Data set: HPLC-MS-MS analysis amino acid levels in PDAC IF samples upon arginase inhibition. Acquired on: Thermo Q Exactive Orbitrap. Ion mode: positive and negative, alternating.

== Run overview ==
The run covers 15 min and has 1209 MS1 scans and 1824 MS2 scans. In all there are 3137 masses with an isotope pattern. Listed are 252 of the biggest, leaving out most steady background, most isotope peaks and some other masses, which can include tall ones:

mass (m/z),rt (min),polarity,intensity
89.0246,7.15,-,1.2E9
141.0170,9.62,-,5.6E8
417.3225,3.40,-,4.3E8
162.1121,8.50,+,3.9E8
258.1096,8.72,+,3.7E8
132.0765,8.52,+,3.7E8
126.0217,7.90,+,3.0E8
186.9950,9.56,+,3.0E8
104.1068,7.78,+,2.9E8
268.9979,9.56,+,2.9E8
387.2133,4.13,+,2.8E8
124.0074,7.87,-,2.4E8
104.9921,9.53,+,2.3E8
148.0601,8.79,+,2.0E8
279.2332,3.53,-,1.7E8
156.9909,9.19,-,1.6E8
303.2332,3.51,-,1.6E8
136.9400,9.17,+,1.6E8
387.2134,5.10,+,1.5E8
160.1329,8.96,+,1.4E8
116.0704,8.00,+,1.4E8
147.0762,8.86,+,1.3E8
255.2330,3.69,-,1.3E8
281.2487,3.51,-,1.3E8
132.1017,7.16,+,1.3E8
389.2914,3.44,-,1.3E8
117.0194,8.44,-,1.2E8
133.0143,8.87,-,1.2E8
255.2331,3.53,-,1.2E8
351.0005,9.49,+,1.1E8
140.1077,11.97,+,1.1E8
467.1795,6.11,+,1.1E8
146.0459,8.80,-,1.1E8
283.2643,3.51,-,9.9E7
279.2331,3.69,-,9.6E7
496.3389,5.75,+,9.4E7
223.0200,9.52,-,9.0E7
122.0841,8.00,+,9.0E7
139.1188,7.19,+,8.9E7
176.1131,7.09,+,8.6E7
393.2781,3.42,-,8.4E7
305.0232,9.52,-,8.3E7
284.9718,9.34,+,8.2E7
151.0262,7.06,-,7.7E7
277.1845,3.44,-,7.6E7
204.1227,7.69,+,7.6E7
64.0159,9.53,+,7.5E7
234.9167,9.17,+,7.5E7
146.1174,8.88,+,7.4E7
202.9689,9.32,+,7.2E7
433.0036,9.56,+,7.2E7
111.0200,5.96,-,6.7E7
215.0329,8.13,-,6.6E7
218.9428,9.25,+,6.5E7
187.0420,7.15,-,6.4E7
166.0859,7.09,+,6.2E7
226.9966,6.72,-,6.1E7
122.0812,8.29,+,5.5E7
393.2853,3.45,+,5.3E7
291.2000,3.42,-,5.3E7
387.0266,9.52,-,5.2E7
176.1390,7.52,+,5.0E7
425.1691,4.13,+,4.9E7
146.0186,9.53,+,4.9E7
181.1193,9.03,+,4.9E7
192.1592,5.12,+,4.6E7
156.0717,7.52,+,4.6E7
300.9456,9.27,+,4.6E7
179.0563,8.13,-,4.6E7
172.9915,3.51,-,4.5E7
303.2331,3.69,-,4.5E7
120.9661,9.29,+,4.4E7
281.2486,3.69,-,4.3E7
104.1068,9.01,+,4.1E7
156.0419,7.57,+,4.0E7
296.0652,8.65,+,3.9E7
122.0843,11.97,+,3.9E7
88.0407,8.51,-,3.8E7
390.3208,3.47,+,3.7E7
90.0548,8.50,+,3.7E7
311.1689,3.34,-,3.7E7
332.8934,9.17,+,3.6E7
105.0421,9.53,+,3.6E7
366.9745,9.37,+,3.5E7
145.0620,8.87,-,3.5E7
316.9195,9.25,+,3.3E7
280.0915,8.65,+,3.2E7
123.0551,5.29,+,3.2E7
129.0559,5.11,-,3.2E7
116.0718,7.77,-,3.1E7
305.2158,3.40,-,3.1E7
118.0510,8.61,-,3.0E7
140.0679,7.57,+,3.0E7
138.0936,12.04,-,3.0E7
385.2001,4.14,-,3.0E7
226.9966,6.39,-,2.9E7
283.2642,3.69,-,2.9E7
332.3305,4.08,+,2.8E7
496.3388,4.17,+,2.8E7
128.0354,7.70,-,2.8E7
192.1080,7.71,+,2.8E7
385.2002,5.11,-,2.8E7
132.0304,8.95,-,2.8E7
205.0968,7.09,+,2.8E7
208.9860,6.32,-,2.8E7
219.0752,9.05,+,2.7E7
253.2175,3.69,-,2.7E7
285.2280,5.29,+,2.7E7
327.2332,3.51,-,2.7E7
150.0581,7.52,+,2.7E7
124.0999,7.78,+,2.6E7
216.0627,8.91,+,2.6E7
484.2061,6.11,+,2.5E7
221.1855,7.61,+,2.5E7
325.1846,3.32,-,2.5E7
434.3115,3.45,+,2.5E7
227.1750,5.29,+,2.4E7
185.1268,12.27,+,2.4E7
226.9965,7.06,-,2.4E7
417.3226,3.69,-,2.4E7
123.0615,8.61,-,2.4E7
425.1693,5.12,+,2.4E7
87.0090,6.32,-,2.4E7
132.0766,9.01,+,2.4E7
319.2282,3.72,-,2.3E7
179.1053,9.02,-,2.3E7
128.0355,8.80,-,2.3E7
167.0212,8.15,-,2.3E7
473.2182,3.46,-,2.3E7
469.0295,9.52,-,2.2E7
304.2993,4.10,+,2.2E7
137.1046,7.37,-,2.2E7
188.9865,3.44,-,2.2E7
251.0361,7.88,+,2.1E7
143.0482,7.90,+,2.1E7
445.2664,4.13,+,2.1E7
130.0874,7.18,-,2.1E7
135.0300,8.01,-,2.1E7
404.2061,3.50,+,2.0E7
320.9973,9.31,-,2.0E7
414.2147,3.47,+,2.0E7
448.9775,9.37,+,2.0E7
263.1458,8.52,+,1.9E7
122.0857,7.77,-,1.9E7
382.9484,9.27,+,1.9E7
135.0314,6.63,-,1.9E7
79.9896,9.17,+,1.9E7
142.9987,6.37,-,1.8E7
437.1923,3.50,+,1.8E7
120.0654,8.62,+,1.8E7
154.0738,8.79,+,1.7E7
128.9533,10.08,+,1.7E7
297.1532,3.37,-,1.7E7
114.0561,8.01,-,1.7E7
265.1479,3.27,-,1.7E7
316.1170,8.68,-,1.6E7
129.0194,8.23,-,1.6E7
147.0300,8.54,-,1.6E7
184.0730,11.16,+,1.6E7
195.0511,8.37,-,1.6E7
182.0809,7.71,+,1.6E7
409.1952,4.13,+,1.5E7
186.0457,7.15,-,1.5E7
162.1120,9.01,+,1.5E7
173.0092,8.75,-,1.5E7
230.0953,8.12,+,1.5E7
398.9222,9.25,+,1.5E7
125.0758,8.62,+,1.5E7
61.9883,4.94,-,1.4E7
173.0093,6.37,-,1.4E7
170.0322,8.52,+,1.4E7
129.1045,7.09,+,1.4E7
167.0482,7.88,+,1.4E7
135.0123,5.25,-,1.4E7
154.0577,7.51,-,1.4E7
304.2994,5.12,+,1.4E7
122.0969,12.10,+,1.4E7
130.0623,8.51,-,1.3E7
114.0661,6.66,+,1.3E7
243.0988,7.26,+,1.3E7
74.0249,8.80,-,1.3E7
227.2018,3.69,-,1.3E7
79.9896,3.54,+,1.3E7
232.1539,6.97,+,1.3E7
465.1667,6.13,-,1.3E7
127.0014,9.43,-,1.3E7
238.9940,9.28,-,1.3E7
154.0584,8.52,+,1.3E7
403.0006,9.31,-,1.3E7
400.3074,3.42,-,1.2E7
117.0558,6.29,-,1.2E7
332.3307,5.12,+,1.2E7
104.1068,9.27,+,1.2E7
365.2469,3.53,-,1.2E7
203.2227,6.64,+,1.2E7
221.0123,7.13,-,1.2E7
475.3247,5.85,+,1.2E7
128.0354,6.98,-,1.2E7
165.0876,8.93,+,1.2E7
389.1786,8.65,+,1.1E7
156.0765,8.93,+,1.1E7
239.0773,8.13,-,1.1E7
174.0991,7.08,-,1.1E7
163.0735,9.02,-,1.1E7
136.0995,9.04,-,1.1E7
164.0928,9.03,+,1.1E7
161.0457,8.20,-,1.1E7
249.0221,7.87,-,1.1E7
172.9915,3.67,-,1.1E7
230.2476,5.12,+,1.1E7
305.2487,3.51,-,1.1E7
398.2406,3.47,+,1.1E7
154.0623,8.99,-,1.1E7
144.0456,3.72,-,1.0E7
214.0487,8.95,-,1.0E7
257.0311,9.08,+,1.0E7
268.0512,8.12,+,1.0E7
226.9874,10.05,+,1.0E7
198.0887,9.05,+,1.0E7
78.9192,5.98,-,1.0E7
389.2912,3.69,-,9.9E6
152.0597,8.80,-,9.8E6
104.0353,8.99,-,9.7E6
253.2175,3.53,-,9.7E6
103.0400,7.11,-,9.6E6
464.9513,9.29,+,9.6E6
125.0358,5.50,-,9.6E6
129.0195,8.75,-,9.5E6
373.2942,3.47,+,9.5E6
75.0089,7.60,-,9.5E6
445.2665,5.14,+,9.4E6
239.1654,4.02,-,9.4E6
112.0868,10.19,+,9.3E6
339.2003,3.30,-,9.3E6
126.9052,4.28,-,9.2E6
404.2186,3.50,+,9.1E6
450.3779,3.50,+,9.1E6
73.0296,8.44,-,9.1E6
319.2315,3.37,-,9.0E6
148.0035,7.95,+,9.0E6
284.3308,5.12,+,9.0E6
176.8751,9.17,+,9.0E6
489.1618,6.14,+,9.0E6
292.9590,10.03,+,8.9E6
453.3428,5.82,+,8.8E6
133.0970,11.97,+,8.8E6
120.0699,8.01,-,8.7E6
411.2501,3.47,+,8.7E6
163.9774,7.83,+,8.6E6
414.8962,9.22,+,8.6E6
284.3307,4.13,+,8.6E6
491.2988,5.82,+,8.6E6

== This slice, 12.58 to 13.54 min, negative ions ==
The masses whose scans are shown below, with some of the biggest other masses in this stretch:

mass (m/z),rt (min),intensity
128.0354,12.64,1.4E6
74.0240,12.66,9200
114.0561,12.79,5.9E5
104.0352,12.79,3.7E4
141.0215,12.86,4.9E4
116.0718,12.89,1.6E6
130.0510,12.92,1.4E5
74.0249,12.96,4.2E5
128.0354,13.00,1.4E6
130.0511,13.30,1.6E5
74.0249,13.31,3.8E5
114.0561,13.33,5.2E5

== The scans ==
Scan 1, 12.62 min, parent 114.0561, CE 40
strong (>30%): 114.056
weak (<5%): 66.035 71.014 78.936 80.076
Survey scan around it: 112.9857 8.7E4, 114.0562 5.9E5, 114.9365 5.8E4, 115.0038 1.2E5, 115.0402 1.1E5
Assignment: Ion formula probably C5H8NO2-. Estimated probability 0.81.
Peaks: 66.035 C4H4N- (CH4O2 lost) | 71.014 C3H3O2- (C2H5N lost) | 114.056 C5H8NO2- precursor

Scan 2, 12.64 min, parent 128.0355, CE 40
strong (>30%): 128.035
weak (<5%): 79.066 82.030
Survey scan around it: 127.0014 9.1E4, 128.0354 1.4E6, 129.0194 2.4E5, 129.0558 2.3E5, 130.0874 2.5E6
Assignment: Composition C5H6NO3-; not identified further. Estimated probability 0.99.
Peaks: 82.030 C4H4NO- (CH2O2 lost) | 128.035 C5H6NO3- precursor

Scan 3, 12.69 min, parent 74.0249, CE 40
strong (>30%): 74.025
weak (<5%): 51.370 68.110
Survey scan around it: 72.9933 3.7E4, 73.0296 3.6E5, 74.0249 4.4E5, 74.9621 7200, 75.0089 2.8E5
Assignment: Ion formula probably C2H4NO2-. May be an in-source fragment.

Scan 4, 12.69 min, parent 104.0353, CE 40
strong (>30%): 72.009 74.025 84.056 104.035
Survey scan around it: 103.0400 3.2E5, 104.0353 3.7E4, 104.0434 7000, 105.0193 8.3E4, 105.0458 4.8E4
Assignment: [M-H]- of C3H7NO3, probably SERINE, NC(CO)C(=O)O. Estimated probability 0.83. Likely class: Carboxylic acids and derivatives. This scan alone may not settle the call.
Peaks: 72.009 C2H2NO2- (CH4O lost) | 74.025 C2H4NO2- glycinate | 104.035 C3H6NO3- precursor
Candidates for C3H7NO3 [M-H]-, with the chance of each: 0.83 SERINE, NC(CO)C(=O)O | 0.17 something else

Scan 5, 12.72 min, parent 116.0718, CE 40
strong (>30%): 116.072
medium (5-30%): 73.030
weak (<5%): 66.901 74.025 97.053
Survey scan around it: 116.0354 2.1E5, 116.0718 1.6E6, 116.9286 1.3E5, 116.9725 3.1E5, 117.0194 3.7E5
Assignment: Composition C5H10NO2-; not identified further. Estimated probability 0.91.
Peaks: 73.030 C3H5O2- (C2H5N lost) | 74.025 C2H4NO2- (C3H6 lost) | 116.072 C5H10NO2- precursor

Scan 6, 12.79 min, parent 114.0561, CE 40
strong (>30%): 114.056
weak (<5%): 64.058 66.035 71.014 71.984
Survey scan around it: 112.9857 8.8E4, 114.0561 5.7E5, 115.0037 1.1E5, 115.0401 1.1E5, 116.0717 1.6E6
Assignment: Ion formula probably C5H8NO2-. Estimated probability 0.81.
Peaks: 66.035 C4H4N- (CH4O2 lost) | 71.014 C3H3O2- (C2H5N lost) | 114.056 C5H8NO2- precursor

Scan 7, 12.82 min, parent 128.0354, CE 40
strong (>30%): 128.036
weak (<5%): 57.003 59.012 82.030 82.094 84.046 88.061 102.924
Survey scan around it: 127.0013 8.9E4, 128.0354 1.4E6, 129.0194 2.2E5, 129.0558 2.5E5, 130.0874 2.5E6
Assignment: Ion formula probably C5H6NO3-.

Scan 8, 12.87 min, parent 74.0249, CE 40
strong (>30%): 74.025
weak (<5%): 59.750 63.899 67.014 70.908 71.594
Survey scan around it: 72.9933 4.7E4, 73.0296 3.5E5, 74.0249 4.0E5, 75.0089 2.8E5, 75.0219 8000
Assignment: Composition C2H4NO2-; not identified further. May be an in-source fragment.

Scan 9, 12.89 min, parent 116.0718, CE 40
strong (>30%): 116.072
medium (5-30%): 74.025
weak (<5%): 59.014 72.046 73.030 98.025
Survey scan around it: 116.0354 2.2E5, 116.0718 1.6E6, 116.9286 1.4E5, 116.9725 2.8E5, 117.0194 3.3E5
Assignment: Composition C5H10NO2-; not identified further. Estimated probability 1.00. Likely class: Carboxylic acids and derivatives.
Peaks: 59.014 C2H3O2- (C3H7N lost) | 72.046 C3H6NO- (C2H4O lost) | 73.030 C3H5O2- (C2H5N lost) | 74.025 C2H4NO2- (C3H6 lost) | 116.072 C5H10NO2- precursor

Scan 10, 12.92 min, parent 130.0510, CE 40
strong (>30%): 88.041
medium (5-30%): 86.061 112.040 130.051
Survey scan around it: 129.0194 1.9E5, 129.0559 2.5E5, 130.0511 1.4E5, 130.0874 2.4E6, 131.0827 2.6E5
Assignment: Composition C5H8NO3-; not identified further. Estimated probability 1.00. Likely class: Carboxylic acids and derivatives.
Peaks: 86.061 C4H8NO- (CO2 lost) | 88.041 C3H6NO2- (C2H2O lost) | 112.040 C5H6NO2- (H2O lost) | 130.051 C5H8NO3- precursor

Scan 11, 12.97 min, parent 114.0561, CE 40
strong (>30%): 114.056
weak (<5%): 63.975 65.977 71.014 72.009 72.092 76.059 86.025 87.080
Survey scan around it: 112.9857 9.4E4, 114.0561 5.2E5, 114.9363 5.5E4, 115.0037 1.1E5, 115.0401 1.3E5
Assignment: Composition C5H8NO2-; not identified further. This scan alone may not settle the call.

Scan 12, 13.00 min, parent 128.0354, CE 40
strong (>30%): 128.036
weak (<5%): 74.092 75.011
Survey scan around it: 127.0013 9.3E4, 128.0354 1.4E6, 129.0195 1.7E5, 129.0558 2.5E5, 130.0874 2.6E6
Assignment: Composition C5H6NO3-; not identified further. This scan alone may not settle the call.

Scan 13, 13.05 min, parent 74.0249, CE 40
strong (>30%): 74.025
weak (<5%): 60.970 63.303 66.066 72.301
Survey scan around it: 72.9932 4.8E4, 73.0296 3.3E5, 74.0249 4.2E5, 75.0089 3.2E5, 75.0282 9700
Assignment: Composition C2H4NO2-; not identified further. May be an in-source fragment.

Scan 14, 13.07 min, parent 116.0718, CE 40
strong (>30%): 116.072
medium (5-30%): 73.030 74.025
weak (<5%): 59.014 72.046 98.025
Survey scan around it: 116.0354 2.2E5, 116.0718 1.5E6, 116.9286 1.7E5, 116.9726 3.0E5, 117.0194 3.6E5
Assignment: Composition C5H10NO2-; not identified further. Estimated probability 1.00. Likely class: Carboxylic acids and derivatives.
Peaks: 59.014 C2H3O2- (C3H7N lost) | 72.046 C3H6NO- (C2H4O lost) | 73.030 C3H5O2- (C2H5N lost) | 74.025 C2H4NO2- (C3H6 lost) | 116.072 C5H10NO2- precursor

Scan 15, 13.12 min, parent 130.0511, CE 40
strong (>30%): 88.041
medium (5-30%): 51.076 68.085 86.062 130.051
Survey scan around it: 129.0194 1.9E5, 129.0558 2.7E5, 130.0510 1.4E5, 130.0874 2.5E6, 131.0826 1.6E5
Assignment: Composition C5H8NO3-; not identified further. Estimated probability 1.00. Likely class: Carboxylic acids and derivatives.
Peaks: 86.062 C4H8NO- (CO2 lost) | 88.041 C3H6NO2- (C2H2O lost) | 130.051 C5H8NO3- precursor

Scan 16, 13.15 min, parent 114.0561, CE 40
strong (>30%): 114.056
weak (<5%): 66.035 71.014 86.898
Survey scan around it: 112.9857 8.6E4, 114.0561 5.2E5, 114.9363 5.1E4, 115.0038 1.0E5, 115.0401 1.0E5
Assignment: Composition C5H8NO2-; not identified further. Estimated probability 0.92.
Peaks: 66.035 C4H4N- (CH4O2 lost) | 71.014 C3H3O2- (C2H5N lost) | 114.056 C5H8NO2- precursor

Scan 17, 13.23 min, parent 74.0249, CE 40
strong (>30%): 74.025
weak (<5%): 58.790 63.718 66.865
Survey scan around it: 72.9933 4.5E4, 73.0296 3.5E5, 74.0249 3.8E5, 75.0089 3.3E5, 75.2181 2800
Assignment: Ion formula probably C2H4NO2-. May be an in-source fragment.

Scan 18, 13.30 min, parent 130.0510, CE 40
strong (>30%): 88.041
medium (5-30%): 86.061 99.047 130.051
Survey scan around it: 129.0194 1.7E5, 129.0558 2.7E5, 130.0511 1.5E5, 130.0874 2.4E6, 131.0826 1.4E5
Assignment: Composition C5H8NO3-; not identified further. Estimated probability 0.99. Likely class: Carboxylic acids and derivatives.
Peaks: 86.061 C4H8NO- (CO2 lost) | 88.041 C3H6NO2- (C2H2O lost) | 130.051 C5H8NO3- precursor

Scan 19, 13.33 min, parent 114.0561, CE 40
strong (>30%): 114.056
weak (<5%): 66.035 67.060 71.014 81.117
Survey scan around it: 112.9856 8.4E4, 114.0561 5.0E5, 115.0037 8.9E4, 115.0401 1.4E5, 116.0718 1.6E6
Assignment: Composition C5H8NO2-; not identified further. Estimated probability 0.91.
Peaks: 66.035 C4H4N- (CH4O2 lost) | 71.014 C3H3O2- (C2H5N lost) | 114.056 C5H8NO2- precursor

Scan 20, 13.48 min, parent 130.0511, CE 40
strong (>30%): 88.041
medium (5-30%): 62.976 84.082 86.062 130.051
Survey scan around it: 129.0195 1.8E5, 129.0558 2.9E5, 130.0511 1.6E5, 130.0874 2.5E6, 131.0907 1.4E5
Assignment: Composition C5H8NO3-; not identified further. Estimated probability 0.99. Likely class: Carboxylic acids and derivatives.
Peaks: 86.062 C4H8NO- (CO2 lost) | 88.041 C3H6NO2- (C2H2O lost) | 130.051 C5H8NO3- precursor

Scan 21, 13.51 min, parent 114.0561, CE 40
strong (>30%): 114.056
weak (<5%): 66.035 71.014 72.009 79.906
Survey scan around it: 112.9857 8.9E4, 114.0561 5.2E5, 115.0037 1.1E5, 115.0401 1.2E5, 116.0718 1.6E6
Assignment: Likely formula C5H9NO2 ([M-H]-, ion C5H8NO2-). Estimated probability 0.98. Likely class: Carboxylic acids and derivatives.
Peaks: 66.035 C4H4N- (CH4O2 lost) | 71.014 C3H3O2- (C2H5N lost) | 72.009 C2H2NO2- (C3H6 lost) | 114.056 C5H8NO2- precursor
Candidates for C5H9NO2 [M-H]-, with the chance of each: 0.06 4-methylazetidine-2-carboxylic acid, CC1CC(C(=O)O)N1 | 0.06 Allylglycine, C=CCC(N)C(=O)O | 0.05 Proline, O=C(O)C1CCCN1 | 0.83 something else

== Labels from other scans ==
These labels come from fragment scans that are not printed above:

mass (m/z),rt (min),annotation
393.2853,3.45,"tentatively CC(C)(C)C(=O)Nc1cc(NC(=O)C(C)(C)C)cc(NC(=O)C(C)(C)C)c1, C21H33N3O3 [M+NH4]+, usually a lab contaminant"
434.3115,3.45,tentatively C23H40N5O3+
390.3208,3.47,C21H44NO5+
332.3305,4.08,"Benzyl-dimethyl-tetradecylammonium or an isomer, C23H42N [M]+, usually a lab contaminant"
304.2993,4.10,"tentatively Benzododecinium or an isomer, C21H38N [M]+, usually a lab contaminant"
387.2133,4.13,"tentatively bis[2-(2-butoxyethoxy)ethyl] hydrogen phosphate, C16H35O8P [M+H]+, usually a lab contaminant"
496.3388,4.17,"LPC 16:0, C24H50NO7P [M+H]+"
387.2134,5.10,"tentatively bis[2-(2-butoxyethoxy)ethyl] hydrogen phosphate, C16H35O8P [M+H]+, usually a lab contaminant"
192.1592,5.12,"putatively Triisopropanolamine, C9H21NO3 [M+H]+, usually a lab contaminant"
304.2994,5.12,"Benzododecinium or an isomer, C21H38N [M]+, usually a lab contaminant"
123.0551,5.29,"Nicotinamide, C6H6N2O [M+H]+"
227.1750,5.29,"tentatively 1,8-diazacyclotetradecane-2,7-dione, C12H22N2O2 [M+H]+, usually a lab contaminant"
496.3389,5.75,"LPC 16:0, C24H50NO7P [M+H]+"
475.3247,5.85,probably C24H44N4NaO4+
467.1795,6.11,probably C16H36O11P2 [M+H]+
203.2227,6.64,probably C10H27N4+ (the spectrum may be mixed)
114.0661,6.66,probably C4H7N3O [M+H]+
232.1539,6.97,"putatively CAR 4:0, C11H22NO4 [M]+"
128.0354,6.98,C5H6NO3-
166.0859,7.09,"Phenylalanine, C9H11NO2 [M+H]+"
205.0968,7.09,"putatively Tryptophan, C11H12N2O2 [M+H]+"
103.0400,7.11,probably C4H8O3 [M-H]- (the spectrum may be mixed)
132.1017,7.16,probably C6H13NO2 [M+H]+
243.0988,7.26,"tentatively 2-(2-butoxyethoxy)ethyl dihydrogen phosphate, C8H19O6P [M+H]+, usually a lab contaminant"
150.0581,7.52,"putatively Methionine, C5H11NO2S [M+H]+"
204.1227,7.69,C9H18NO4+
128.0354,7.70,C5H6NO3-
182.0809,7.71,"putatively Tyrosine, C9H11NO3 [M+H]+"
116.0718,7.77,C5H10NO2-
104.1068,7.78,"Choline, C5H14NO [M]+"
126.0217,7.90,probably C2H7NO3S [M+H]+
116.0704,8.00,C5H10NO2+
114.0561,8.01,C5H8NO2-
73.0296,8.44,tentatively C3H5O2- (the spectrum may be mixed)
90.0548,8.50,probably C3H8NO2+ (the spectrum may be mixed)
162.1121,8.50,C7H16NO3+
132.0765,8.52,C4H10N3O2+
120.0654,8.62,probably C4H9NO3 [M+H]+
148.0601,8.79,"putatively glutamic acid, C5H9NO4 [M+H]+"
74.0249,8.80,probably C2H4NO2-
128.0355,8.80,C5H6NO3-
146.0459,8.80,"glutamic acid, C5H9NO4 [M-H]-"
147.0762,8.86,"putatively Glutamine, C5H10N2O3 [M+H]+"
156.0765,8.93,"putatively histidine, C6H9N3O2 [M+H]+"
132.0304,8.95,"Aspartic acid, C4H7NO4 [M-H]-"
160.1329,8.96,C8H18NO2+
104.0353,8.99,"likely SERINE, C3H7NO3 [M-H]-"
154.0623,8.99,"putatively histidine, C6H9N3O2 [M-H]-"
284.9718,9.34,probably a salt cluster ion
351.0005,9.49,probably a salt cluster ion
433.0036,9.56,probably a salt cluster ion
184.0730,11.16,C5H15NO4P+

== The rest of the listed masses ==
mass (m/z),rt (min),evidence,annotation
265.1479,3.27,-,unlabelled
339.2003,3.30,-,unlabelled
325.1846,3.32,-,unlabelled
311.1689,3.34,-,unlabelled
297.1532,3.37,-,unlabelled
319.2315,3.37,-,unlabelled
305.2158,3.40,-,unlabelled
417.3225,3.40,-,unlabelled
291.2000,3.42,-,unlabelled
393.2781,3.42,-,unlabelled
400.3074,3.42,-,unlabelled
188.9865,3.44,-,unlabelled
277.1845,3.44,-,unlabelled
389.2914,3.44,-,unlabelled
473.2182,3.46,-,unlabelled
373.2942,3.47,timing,probably [M+H]+ of the molecule that gives 390.3208 (C21H40O5)
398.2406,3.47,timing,"probably [M+Na]+ of the molecule that gives 393.2853 (C21H33N3O3), usually a lab contaminant"
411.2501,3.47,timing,probably [M+K]+ of the molecule that gives 390.3208 (C21H40O5)
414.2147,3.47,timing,"probably [M+K]+ of the molecule that gives 393.2853 (C21H33N3O3), usually a lab contaminant"
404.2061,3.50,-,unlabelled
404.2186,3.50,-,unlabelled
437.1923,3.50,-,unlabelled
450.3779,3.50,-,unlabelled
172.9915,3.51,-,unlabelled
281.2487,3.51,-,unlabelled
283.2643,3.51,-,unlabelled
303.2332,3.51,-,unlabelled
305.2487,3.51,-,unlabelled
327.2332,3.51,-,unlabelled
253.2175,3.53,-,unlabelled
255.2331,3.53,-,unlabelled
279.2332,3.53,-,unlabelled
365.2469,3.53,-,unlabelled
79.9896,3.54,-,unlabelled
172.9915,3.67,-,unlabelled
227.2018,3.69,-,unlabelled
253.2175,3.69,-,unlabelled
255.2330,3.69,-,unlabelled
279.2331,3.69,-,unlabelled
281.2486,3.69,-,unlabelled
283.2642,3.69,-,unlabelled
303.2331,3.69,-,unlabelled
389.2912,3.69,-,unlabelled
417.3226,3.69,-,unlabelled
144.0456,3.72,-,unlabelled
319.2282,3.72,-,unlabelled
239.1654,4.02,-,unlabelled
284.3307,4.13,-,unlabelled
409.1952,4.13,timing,"probably [M+Na]+ of the molecule that gives 387.2133 (C16H35O8P), usually a lab contaminant"
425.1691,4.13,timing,"probably [M+K]+ of the molecule that gives 387.2133 (C16H35O8P), usually a lab contaminant"
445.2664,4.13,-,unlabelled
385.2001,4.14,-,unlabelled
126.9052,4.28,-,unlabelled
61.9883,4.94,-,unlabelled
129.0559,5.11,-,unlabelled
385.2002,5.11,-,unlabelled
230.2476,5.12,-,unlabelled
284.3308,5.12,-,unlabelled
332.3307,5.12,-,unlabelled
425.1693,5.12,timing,"probably [M+K]+ of the molecule that gives 387.2134 (C16H35O8P), usually a lab contaminant"
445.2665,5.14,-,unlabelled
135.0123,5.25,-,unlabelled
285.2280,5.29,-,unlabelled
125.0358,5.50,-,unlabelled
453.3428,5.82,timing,probably [M+H]+ of the molecule that gives 475.3247 (C24H44N4O4)
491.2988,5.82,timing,probably [M+K]+ of the molecule that gives 475.3247 (C24H44N4O4)
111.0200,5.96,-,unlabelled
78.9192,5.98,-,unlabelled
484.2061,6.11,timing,probably [M+NH4]+ of the molecule that gives 467.1795 (C16H36O11P2)
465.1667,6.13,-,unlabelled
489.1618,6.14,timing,probably [M+Na]+ of the molecule that gives 467.1795 (C16H36O11P2)
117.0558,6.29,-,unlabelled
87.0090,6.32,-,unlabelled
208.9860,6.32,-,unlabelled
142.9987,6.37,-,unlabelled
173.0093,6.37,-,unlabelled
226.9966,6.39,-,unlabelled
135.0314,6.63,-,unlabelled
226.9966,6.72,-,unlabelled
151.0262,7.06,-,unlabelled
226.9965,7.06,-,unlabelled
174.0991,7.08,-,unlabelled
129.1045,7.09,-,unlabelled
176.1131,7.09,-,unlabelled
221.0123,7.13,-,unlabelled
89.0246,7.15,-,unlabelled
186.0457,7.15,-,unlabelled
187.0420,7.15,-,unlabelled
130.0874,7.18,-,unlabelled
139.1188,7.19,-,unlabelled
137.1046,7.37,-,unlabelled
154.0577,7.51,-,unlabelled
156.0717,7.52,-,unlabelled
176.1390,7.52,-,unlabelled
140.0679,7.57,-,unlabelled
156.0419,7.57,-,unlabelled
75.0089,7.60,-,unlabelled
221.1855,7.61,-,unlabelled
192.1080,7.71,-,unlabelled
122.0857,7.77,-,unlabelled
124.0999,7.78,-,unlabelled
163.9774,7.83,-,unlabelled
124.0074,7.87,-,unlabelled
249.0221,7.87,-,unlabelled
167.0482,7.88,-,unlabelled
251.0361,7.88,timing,probably [2M+H]+ of the molecule that gives 126.0217 (C2H7NO3S)
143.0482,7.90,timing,probably [M+NH4]+ of the molecule that gives 126.0217 (C2H7NO3S)
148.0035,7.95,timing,probably [M+Na]+ of the molecule that gives 126.0217 (C2H7NO3S)
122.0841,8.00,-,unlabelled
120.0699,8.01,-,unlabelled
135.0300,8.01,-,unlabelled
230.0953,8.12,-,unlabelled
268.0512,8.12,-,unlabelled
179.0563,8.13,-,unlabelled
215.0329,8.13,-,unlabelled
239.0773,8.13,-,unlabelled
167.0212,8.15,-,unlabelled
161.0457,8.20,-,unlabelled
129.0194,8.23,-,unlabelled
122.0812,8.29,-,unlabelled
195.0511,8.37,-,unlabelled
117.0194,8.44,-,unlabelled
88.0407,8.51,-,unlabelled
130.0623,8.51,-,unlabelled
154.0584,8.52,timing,probably [M+Na]+ of the molecule that gives 132.0765 (C4H9N3O2)
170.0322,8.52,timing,probably [M+K]+ of the molecule that gives 132.0765 (C4H9N3O2)
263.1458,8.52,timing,probably [2M+H]+ of the molecule that gives 132.0765 (C4H9N3O2)
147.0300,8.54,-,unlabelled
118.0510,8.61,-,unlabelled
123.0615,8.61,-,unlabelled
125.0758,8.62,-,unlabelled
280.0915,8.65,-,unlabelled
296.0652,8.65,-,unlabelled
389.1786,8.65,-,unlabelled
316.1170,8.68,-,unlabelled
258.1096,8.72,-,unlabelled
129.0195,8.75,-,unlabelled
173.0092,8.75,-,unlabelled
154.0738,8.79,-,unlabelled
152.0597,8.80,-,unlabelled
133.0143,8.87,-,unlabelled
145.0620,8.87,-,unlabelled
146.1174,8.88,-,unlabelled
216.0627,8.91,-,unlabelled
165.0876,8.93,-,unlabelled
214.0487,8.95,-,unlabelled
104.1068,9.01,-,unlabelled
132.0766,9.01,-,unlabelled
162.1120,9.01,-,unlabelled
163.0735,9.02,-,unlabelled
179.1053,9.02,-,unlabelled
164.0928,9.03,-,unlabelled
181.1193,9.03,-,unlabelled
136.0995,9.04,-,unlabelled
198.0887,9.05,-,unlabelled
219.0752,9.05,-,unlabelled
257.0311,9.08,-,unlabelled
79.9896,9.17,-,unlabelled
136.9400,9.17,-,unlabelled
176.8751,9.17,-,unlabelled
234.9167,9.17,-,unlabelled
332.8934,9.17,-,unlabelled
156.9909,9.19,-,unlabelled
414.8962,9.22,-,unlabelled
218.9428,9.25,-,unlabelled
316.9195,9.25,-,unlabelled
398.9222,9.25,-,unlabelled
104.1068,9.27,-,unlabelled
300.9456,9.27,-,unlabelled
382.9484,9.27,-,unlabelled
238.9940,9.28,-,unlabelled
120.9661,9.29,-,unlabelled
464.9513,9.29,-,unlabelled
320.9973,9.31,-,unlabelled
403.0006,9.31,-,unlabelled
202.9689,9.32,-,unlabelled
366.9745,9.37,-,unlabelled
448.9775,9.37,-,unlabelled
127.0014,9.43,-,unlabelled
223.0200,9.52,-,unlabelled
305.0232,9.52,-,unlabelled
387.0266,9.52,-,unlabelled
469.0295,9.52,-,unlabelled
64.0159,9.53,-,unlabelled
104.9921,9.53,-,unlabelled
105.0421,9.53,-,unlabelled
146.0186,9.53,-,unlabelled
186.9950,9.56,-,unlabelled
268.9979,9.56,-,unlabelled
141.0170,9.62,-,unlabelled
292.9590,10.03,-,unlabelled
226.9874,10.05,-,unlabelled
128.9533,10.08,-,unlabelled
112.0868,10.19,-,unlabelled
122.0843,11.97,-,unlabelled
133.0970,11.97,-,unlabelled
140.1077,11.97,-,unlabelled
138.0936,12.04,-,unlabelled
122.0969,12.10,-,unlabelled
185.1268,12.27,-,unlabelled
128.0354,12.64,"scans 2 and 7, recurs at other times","C5H6NO3- (perhaps background, or a peak's tail)"
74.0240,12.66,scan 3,tentatively C2H4NO2-
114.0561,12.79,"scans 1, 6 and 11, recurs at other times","tentatively C5H8NO2- (perhaps background, or a peak's tail)"
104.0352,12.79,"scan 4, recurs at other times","likely SERINE, C3H7NO3 [M-H]- (perhaps background, or a peak's tail)"
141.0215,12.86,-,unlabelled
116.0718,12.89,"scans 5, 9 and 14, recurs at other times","C5H10NO2- (perhaps background, or a peak's tail)"
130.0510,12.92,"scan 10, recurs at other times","C5H8NO3- (perhaps background, or a peak's tail)"
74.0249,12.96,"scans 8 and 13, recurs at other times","probably C2H4NO2- (perhaps background, or a peak's tail)"
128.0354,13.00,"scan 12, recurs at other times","probably C5H6NO3- (perhaps background, or a peak's tail)"
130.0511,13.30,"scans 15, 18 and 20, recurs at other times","C5H8NO3- (perhaps background, or a peak's tail)"
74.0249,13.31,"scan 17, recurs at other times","tentatively C2H4NO2- (perhaps background, or a peak's tail)"
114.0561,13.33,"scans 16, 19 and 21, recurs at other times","probably C5H9NO2 [M-H]- (perhaps background, or a peak's tail)"

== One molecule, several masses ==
- At 3.45 min, 3 masses probably come from one molecule, tentatively CC(C)(C)C(=O)Nc1cc(NC(=O)C(C)(C)C)cc(NC(=O)C(C)(C)C)c1 (C21H33N3O3), usually a lab contaminant: 393.2853 [M+NH4]+, 398.2406 [M+Na]+ and 414.2147 [M+K]+.
- At 3.47 min, 3 masses probably come from one molecule, C21H40O5: 390.3208 [M+NH4]+, 373.2942 [M+H]+ and 411.2501 [M+K]+.
- At 4.13 min, 3 masses probably come from one molecule, tentatively bis[2-(2-butoxyethoxy)ethyl] hydrogen phosphate (C16H35O8P), usually a lab contaminant: 387.2133 [M+H]+, 409.1952 [M+Na]+ and 425.1691 [M+K]+.
- At 5.10 min, 2 masses probably come from one molecule, tentatively bis[2-(2-butoxyethoxy)ethyl] hydrogen phosphate (C16H35O8P), usually a lab contaminant: 387.2134 [M+H]+ and 425.1693 [M+K]+.
- At 5.85 min, 3 masses probably come from one molecule, C24H44N4O4: 475.3247 [M+Na]+, 453.3428 [M+H]+ and 491.2988 [M+K]+.
- At 6.11 min, 3 masses probably come from one molecule, C16H36O11P2: 467.1795 [M+H]+, 489.1618 [M+Na]+ and 484.2061 [M+NH4]+.
- At 7.90 min, 4 masses probably come from one molecule, C2H7NO3S: 126.0217 [M+H]+, 148.0035 [M+Na]+, 143.0482 [M+NH4]+ and 251.0361 [2M+H]+.
- At 8.52 min, 4 masses probably come from one molecule, C4H9N3O2: 132.0765 [M+H]+, 154.0584 [M+Na]+, 170.0322 [M+K]+ and 263.1458 [2M+H]+.